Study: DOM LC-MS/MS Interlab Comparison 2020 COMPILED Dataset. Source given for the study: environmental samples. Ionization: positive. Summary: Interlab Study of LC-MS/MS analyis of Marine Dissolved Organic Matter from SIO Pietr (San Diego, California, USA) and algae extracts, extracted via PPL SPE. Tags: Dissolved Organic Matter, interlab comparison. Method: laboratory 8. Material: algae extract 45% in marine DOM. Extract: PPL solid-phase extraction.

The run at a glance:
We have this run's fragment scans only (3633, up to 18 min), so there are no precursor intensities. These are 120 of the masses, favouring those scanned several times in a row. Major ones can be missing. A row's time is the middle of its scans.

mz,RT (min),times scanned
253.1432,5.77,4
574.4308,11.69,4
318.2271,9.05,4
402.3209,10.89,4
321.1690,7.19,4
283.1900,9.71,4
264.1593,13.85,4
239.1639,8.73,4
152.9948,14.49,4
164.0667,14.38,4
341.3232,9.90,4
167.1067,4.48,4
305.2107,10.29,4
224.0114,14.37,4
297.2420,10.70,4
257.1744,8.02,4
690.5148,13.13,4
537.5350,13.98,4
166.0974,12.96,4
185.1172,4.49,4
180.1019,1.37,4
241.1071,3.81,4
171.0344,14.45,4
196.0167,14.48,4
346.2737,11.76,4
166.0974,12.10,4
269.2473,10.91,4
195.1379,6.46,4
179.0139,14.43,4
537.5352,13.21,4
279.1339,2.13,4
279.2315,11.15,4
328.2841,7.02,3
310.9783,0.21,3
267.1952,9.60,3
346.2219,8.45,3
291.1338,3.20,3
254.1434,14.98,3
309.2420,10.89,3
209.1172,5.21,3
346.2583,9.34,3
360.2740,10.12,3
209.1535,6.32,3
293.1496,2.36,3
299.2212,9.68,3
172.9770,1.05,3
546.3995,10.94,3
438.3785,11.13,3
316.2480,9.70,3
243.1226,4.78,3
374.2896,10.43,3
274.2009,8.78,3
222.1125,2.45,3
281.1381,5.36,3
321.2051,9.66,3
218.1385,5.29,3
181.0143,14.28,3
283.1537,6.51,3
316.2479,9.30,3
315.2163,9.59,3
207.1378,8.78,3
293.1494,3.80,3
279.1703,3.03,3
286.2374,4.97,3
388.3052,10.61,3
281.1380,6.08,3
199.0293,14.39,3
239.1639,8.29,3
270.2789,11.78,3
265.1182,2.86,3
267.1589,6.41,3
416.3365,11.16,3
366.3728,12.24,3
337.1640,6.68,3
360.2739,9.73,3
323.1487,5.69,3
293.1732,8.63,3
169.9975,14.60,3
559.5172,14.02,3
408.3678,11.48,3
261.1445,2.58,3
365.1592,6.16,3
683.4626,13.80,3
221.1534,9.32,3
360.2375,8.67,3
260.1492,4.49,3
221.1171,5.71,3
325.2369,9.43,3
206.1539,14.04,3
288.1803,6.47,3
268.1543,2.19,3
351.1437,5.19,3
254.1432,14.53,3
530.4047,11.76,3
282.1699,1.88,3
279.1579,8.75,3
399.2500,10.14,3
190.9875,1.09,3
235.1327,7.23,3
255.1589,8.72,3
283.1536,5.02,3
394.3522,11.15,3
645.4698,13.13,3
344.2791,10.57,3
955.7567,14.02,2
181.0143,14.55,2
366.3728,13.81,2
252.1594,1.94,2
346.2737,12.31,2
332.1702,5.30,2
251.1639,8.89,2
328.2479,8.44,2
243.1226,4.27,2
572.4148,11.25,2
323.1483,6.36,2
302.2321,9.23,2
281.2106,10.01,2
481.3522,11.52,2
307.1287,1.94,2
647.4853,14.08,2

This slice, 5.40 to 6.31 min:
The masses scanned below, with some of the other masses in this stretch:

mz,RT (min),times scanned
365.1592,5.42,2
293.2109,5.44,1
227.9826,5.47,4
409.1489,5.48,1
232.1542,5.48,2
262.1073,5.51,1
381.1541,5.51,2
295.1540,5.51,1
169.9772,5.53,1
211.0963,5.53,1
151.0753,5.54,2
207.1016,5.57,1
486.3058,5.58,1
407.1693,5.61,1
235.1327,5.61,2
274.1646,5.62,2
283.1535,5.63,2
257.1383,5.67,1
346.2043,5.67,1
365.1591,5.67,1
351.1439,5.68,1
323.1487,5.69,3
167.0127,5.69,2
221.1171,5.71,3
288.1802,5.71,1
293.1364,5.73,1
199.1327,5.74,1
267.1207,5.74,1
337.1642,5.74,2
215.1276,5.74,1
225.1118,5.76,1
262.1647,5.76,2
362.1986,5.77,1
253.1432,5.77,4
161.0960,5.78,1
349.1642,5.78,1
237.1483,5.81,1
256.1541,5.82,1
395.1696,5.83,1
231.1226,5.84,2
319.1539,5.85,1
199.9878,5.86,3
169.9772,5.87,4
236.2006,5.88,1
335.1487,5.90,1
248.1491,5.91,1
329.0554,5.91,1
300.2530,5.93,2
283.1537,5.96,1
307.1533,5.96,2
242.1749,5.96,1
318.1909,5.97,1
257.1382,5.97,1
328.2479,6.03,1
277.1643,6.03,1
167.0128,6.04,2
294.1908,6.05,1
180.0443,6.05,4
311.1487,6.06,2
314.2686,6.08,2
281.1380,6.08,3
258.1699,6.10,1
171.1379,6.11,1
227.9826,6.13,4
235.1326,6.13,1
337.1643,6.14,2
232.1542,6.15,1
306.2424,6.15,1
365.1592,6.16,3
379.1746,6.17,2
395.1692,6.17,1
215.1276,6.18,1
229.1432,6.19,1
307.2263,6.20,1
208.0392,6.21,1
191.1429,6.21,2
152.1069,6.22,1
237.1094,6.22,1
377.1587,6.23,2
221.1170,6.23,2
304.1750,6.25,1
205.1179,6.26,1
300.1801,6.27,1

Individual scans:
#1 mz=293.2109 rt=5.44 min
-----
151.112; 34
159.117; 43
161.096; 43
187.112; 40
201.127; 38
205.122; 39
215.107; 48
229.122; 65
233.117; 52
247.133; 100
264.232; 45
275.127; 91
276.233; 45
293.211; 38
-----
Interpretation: Tentative composition C18H29O3+.

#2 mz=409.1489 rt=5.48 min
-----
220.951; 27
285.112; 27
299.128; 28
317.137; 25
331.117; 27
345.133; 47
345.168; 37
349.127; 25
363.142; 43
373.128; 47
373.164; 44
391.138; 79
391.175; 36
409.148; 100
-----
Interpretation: [M+H]+ of C20H24O9; a weak lead is Eurycomanone, C=C1C(O)C2(O)OCC34C(CC5C(C)=CC(=O)C(O)C5(C)C23)OC(=O)C(O)C14O or something close to it. Confidence 0.56.
Peak formulas, by exact mass:
409.148: C20H25O9+ precursor
391.138: C20H23O8+
373.128: C20H21O7+
349.127: C18H21O7+
345.133: C19H21O6+
299.128: C18H19O4+
285.112: C17H17O4+
Chance of each structure for C20H24O9 [M+H]+:
Eurycomanone, C=C1C(O)C2(O)OCC34C(CC5C(C)=CC(=O)C(O)C5(C)C23)OC(=O)C(O)C14O (0.08)
CC1C(=O)OC2C(O)C34C5CC(C(C)(C)C)C36CC(=O)OC6OC4(C(=O)O5)C12O (0.07)
CC1=CC(=O)C(O)C2(C)C1CC1OC(=O)C(O)C3(O)C(C)C4(O)C(=O)OCC13C42 (0.04)
not listed (0.81)

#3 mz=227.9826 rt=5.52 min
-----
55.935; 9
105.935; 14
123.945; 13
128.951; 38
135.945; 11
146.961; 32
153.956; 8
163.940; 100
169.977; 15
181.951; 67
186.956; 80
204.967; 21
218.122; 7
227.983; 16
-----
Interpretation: Likely inorganic or metal-containing ion. Confidence 0.80.

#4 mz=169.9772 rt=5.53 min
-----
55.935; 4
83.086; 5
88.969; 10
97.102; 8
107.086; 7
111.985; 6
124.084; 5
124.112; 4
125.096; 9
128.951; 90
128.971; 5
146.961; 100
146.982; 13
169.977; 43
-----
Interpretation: Likely inorganic or metal-containing ion. Confidence 0.80.

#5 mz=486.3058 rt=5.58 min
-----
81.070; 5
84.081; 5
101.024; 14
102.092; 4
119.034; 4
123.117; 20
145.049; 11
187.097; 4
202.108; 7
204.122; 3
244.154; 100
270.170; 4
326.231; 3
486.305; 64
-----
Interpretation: Tentative composition C25H44NO8+. Confidence 0.73.
Peak formulas, by exact mass:
486.305: C25H44NO8+ precursor
244.154: C12H22NO4+
202.108: C9H16NO4+
145.049: C6H9O4+
123.117: C9H15+
102.092: C5H12NO+
101.024: C4H5O3+
84.081: C5H10N+
81.070: C6H9+
Chance of each structure for C25H43NO8 [M+H]+:
CC(C)OC(=O)CCC(=O)OCCN1C(C)(C)CC(OC(=O)CCC(=O)OC(C)C)CC1(C)C (in silico) (0.11)
not listed (0.89)

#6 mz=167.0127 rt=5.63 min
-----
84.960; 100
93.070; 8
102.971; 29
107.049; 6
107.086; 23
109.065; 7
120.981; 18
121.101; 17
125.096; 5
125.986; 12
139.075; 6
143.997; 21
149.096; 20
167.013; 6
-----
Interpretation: Likely calcium adduct ion: CaC5H7N2O2+. Confidence 0.54.

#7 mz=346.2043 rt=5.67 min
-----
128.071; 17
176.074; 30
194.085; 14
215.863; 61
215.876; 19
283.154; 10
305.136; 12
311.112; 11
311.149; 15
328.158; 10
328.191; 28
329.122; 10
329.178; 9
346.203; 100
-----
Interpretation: Neutral losses: NH3 to 329.178. Small ions: 128.071 C6H10NO2+. No confident formula. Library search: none.

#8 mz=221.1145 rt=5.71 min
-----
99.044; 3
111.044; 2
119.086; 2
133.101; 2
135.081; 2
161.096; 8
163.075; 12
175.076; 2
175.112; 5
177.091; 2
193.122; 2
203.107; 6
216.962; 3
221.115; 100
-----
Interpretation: C11H18NaO3+; most likely C11H18O3 as [M+Na]+. No structure assigned.

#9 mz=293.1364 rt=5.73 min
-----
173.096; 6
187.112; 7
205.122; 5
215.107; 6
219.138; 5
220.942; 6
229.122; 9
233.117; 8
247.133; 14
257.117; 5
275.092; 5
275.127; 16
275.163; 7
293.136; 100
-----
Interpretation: Neutral losses: H2O to 275.127, CH2O2 to 247.133, C2H4O2 to 233.117, CH2O2 + H2O to 229.122. No confident formula. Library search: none.

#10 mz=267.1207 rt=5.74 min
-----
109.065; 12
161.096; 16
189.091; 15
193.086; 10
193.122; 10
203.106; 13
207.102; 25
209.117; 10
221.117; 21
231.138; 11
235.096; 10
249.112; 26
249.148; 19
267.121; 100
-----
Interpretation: Composition C12H20NaO5+; not identified further. This ion alone may not settle the call. Confidence 0.95.
Peak formulas, by exact mass:
267.121: C12H20NaO5+ precursor
209.117: C12H17O3+
207.102: C12H15O3+
193.122: C12H17O2+
193.086: C11H13O3+
189.091: C12H13O2+
161.096: C11H13O+
109.065: C7H9O+

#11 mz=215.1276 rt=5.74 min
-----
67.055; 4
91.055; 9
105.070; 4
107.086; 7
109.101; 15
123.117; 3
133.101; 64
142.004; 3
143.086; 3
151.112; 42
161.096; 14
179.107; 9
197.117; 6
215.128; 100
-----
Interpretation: A weak lead: FA 11:2;O2, C11H18O4, [M+H]+. Confidence 0.61.
Peak formulas, by exact mass:
215.128: C11H19O4+ precursor
197.117: C11H17O3+
179.107: C11H15O2+
161.096: C11H13O+
151.112: C10H15O+
143.086: C11H11+
133.101: C10H13+
123.117: C9H15+
109.101: C8H13+
107.086: C8H11+
105.070: C8H9+
91.055: C7H7+
67.055: C5H7+

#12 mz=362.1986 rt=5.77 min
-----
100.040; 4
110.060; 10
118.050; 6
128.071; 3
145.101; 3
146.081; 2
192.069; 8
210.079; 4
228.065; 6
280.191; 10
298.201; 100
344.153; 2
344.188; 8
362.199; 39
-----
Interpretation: Candidate ion formulas, none certain: C17H32NO5S+, score 0.86. Top candidate: [M+H]+ of C17H31NO5S. Assuming C17H32NO5S+: fragment formulas: 344.188 C17H30NO4S+, 298.201 C16H28NO4+, 280.191 C16H26NO3+, 192.069 C7H14NO3S+, 118.050 C4H8NO3+, 110.060 C6H8NO+, 100.040 C4H6NO2+. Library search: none.

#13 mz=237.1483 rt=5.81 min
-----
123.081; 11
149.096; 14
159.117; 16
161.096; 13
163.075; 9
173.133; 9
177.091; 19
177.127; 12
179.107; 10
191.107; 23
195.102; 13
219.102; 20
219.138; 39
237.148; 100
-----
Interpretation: C14H21O3+; most likely C14H20O3 as [M+H]+. No structure assigned. Confidence 0.82.
Peak formulas, by exact mass:
237.148: C14H21O3+ precursor
219.138: C14H19O2+
195.102: C11H15O3+
191.107: C12H15O2+
179.107: C11H15O2+
177.127: C12H17O+
177.091: C11H13O2+
173.133: C13H17+
163.075: C10H11O2+
161.096: C11H13O+
159.117: C12H15+
149.096: C10H13O+
123.081: C8H11O+

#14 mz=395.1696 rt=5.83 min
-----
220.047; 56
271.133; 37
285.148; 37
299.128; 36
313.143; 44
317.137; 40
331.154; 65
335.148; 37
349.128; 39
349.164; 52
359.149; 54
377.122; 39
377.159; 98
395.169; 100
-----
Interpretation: C20H27O8+; most likely C20H26O8 as [M+H]+. No structure assigned. Confidence 0.88.
Peak formulas, by exact mass:
395.169: C20H27O8+ precursor
377.159: C20H25O7+
359.149: C20H23O6+
349.164: C19H25O6+
349.128: C18H21O7+
331.154: C19H23O5+
313.143: C19H21O4+
299.128: C18H19O4+
285.148: C18H21O3+
271.133: C17H19O3+
Chance of each structure for C20H26O8 [M+H]+:
Glaucarubolone, CC1=CC(=O)C(O)C2(C)C1CC1OC(=O)C(O)C3C(C)C(O)C4(O)OCC13C42 (0.04)
CC1COC2C(O)C34C5CC(C(C)(C)C)C36CC(=O)OC6OC4(C(=O)O5)C12O (0.04)
CC1C(=O)OC(CC23C4CC(C(C)(C)C)C25CC(=O)OC5OC3C(=O)O4)C1O (0.03)
not listed (0.89)

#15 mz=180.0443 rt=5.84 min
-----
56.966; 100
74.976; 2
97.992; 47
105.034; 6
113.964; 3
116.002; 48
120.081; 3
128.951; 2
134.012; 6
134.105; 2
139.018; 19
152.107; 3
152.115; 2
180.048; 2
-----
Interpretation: Likely calcium adduct ion: CaC6H10N3O+. Confidence 0.90.

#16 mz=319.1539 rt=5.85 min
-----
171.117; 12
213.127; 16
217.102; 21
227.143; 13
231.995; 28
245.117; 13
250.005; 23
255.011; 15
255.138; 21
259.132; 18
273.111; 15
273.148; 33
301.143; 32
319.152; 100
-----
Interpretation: Neutral losses: CH2O2 to 273.148, CH2O2 + H2O to 255.138. Small ions: 171.117 C13H15+. No confident formula. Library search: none.

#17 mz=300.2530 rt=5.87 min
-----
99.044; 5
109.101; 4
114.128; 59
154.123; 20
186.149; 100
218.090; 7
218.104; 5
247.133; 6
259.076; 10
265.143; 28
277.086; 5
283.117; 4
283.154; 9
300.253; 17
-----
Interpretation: Tentative composition C17H34NO3+. Confidence 0.84.
Peak formulas, by exact mass:
300.253: C17H34NO3+ precursor
186.149: C10H20NO2+
154.123: C9H16NO+
114.128: C7H16N+
109.101: C8H13+
99.044: C5H7O2+

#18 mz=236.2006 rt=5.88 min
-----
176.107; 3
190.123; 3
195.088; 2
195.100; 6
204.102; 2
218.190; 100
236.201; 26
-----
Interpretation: Tentative composition C15H26NO+. May be an in-source fragment. Confidence 0.73.
Peak formulas, by exact mass:
236.201: C15H26NO+ precursor
218.190: C15H24N+

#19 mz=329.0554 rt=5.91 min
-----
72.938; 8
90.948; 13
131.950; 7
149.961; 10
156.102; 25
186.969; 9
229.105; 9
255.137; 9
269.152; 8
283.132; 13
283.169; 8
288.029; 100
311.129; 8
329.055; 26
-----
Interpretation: Likely iron adduct ion: FeC9H22N2O5Cl+. This scan alone may not settle the call. Confidence 0.74.

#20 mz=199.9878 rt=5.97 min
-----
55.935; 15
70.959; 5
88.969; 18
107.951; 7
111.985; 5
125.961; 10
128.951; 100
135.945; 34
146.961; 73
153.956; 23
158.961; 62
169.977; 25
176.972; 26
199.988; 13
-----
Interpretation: Likely inorganic or metal-containing ion. Confidence 0.80.

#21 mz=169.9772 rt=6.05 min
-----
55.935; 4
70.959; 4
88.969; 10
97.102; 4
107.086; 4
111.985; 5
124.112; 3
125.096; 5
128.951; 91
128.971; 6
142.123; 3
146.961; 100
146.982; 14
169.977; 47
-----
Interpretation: Likely inorganic or metal-containing ion. Confidence 0.80.

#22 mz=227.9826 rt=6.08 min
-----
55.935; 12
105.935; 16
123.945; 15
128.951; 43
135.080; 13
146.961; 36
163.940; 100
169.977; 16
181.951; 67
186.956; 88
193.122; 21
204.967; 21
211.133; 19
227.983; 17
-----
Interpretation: Likely inorganic or metal-containing ion. Confidence 0.80.

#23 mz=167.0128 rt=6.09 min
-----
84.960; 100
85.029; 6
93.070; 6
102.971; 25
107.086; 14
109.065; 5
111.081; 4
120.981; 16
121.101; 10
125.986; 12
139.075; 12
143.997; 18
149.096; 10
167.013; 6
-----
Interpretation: Likely inorganic or metal-containing ion. Confidence 0.80.

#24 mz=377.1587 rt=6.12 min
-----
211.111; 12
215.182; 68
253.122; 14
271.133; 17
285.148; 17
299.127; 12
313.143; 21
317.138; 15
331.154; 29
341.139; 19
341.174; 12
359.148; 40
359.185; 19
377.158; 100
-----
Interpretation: Composition C20H25O7+; not identified further. Confidence 1.00.
Peak formulas, by exact mass:
377.158: C20H25O7+ precursor
359.148: C20H23O6+
341.139: C20H21O5+
331.154: C19H23O5+
317.138: C18H21O5+
313.143: C19H21O4+
285.148: C18H21O3+
271.133: C17H19O3+
253.122: C17H17O2+
211.111: C15H15O+

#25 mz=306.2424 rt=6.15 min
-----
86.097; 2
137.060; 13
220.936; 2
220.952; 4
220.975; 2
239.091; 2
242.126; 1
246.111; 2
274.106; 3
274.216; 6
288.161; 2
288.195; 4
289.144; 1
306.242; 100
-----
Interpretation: Composition C19H32NO2+; not identified further.

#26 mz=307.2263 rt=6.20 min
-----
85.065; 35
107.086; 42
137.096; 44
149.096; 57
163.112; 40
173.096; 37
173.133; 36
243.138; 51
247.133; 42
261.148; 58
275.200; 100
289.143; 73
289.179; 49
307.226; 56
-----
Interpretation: Tentative composition C19H31O3+. Confidence 0.79.
Peak formulas, by exact mass:
307.226: C19H31O3+ precursor
275.200: C18H27O2+
173.133: C13H17+
163.112: C11H15O+
149.096: C10H13O+
137.096: C9H13O+
107.086: C8H11+
85.065: C5H9O+

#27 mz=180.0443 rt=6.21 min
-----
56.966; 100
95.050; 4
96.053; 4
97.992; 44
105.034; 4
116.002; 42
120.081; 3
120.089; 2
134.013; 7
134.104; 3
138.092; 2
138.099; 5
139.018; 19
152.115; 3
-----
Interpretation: Likely calcium adduct ion: CaC6H10N3O+. Confidence 0.90.

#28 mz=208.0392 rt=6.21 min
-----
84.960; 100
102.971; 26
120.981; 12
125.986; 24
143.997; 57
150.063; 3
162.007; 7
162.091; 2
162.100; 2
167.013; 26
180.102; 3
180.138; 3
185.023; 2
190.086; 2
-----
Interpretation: Likely calcium adduct ion: CaC7H10N3O2+. This scan alone may not settle the call. Confidence 0.79.

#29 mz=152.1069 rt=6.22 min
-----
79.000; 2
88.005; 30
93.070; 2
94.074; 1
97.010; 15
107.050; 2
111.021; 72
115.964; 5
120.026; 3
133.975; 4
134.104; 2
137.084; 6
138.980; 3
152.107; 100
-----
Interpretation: Tentative composition C9H14NO+. Some main peaks are unassigned, so the spectrum may be mixed.

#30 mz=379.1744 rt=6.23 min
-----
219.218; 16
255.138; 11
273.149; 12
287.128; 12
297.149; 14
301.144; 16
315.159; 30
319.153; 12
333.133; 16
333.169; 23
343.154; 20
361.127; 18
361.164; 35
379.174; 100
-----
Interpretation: C20H27O7+; most likely C20H26O7 as [M+H]+. No structure assigned. Confidence 0.92.
Peak formulas, by exact mass:
379.174: C20H27O7+ precursor
343.154: C20H23O5+
333.133: C18H21O6+
315.159: C19H23O4+
301.144: C18H21O4+
297.149: C19H21O3+
287.128: C17H19O4+
273.149: C17H21O3+
255.138: C17H19O2+

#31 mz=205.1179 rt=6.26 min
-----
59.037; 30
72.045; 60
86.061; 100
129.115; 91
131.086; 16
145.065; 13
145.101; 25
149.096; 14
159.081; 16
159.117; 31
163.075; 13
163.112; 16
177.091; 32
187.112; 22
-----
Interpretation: Small ions: 86.061 C4H8NO+, 72.045 C3H6NO+. Candidate ion formulas, none certain: C8H17N2O4+, score 0.19. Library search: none.

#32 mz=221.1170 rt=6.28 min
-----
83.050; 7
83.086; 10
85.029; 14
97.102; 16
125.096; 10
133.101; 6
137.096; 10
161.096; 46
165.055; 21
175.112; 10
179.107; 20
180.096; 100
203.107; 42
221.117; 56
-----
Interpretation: Composition C13H17O3+; not identified further. Confidence 1.00.
Peak formulas, by exact mass:
221.117: C13H17O3+ precursor
203.107: C13H15O2+
179.107: C11H15O2+
175.112: C12H15O+
165.055: C9H9O3+
161.096: C11H13O+
137.096: C9H13O+
133.101: C10H13+
125.096: C8H13O+
97.102: C7H13+
85.029: C4H5O2+
83.086: C6H11+
83.050: C5H7O+
Chance of each structure for C13H16O3 [M+H]+:
CC(=O)C=CC12OC1(C)C=CC(=O)C2(C)C (0.10)
not listed (0.90)

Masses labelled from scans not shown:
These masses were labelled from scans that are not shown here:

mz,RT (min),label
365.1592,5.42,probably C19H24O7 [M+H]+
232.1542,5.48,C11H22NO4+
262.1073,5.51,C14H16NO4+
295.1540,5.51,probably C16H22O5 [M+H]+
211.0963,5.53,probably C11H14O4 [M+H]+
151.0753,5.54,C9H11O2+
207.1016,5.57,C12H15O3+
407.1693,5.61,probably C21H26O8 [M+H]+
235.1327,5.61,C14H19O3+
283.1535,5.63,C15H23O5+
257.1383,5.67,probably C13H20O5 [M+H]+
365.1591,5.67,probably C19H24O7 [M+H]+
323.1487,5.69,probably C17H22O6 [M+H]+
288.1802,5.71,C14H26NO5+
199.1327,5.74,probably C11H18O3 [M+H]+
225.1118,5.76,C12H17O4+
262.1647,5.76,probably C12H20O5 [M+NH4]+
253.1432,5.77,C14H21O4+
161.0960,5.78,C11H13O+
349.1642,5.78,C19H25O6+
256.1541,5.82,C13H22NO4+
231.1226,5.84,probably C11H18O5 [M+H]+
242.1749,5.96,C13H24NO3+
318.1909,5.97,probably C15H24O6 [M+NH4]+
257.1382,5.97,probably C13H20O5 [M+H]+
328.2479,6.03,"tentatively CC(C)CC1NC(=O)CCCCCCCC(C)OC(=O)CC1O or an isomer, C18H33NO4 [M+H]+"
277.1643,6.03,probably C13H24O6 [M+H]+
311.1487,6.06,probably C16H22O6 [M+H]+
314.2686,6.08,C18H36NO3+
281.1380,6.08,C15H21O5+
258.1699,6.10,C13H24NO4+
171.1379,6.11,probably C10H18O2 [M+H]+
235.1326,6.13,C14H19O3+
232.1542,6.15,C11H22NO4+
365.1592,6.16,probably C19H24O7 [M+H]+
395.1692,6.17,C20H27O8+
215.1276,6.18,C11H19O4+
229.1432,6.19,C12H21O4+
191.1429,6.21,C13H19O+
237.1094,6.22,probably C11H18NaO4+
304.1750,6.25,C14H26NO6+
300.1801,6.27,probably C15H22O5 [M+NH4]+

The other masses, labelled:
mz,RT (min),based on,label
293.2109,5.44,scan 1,tentatively C18H29O3+
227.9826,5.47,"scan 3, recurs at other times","probably an inorganic or metal-containing ion (perhaps background, or a peak's tail)"
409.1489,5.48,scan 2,"tentatively Eurycomanone or an isomer, C20H24O9 [M+H]+"
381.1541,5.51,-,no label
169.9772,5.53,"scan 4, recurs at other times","probably an inorganic or metal-containing ion (perhaps background, or a peak's tail)"
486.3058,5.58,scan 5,tentatively C25H44NO8+
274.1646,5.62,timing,probably [M+NH4]+ of the molecule that gives 257.1383 (C13H20O5)
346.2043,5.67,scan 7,no label
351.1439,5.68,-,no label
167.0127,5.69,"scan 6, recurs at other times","probably a calcium adduct ion (perhaps background, or a peak's tail)"
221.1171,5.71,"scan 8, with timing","probably C11H18O3 [M+Na]+, though it may just be [M+H-2H2O]+ of the molecule that gives 257.1383 (C13H20O5)"
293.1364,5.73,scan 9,no label
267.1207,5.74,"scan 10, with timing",probably [M+Na]+ of the molecule that gives 262.1647 (C12H20O5)
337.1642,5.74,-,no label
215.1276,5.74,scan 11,"tentatively FA 11:2;O2, C11H18O4 [M+H]+"
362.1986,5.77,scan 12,no label
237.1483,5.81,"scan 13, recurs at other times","probably C14H20O3 [M+H]+ (perhaps background, or a peak's tail)"
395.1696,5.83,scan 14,probably C20H26O8 [M+H]+
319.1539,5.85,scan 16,no label
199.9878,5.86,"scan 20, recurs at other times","probably an inorganic or metal-containing ion (perhaps background, or a peak's tail)"
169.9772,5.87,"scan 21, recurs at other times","probably an inorganic or metal-containing ion (perhaps background, or a peak's tail)"
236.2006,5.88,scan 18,tentatively C15H26NO+
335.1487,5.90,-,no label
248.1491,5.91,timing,probably [M+NH4]+ of the molecule that gives 231.1226 (C11H18O5)
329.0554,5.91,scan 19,probably an iron adduct ion
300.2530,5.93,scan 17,tentatively C17H34NO3+
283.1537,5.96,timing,probably [M+H-H2O]+ of the molecule that gives 318.1909 (C15H24O6)
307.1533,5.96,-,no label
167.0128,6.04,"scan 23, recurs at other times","probably an inorganic or metal-containing ion (perhaps background, or a peak's tail)"
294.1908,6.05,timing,probably [M+NH4]+ of the molecule that gives 277.1643 (C13H24O6)
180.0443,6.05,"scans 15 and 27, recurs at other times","probably a calcium adduct ion (perhaps background, or a peak's tail)"
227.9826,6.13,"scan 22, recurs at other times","probably an inorganic or metal-containing ion (perhaps background, or a peak's tail)"
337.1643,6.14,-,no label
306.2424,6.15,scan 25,probably C19H32NO2+
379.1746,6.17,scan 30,probably C20H26O7 [M+H]+
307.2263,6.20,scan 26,tentatively C19H31O3+
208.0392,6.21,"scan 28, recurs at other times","probably a calcium adduct ion (perhaps background, or a peak's tail)"
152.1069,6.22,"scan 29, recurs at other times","tentatively C9H14NO+ (the spectrum may be mixed) (perhaps background, or a peak's tail)"
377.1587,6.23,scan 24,C20H25O7+
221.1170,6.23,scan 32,C13H17O3+
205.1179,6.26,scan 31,no label

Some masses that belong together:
- At 5.67 min, 2 masses probably come from one molecule, C13H20O5: 257.1383 [M+H]+ and 274.1646 [M+NH4]+.
- At 5.76 min, 2 masses probably come from one molecule, C12H20O5: 262.1647 [M+NH4]+ and 267.1207 [M+Na]+.
- At 5.84 min, 2 masses probably come from one molecule, C11H18O5: 231.1226 [M+H]+ and 248.1491 [M+NH4]+.
- At 5.97 min, 2 masses probably come from one molecule, C15H24O6: 318.1909 [M+NH4]+ and 283.1537 [M+H-H2O]+.
- At 6.03 min, 2 masses probably come from one molecule, C13H24O6: 277.1643 [M+H]+ and 294.1908 [M+NH4]+.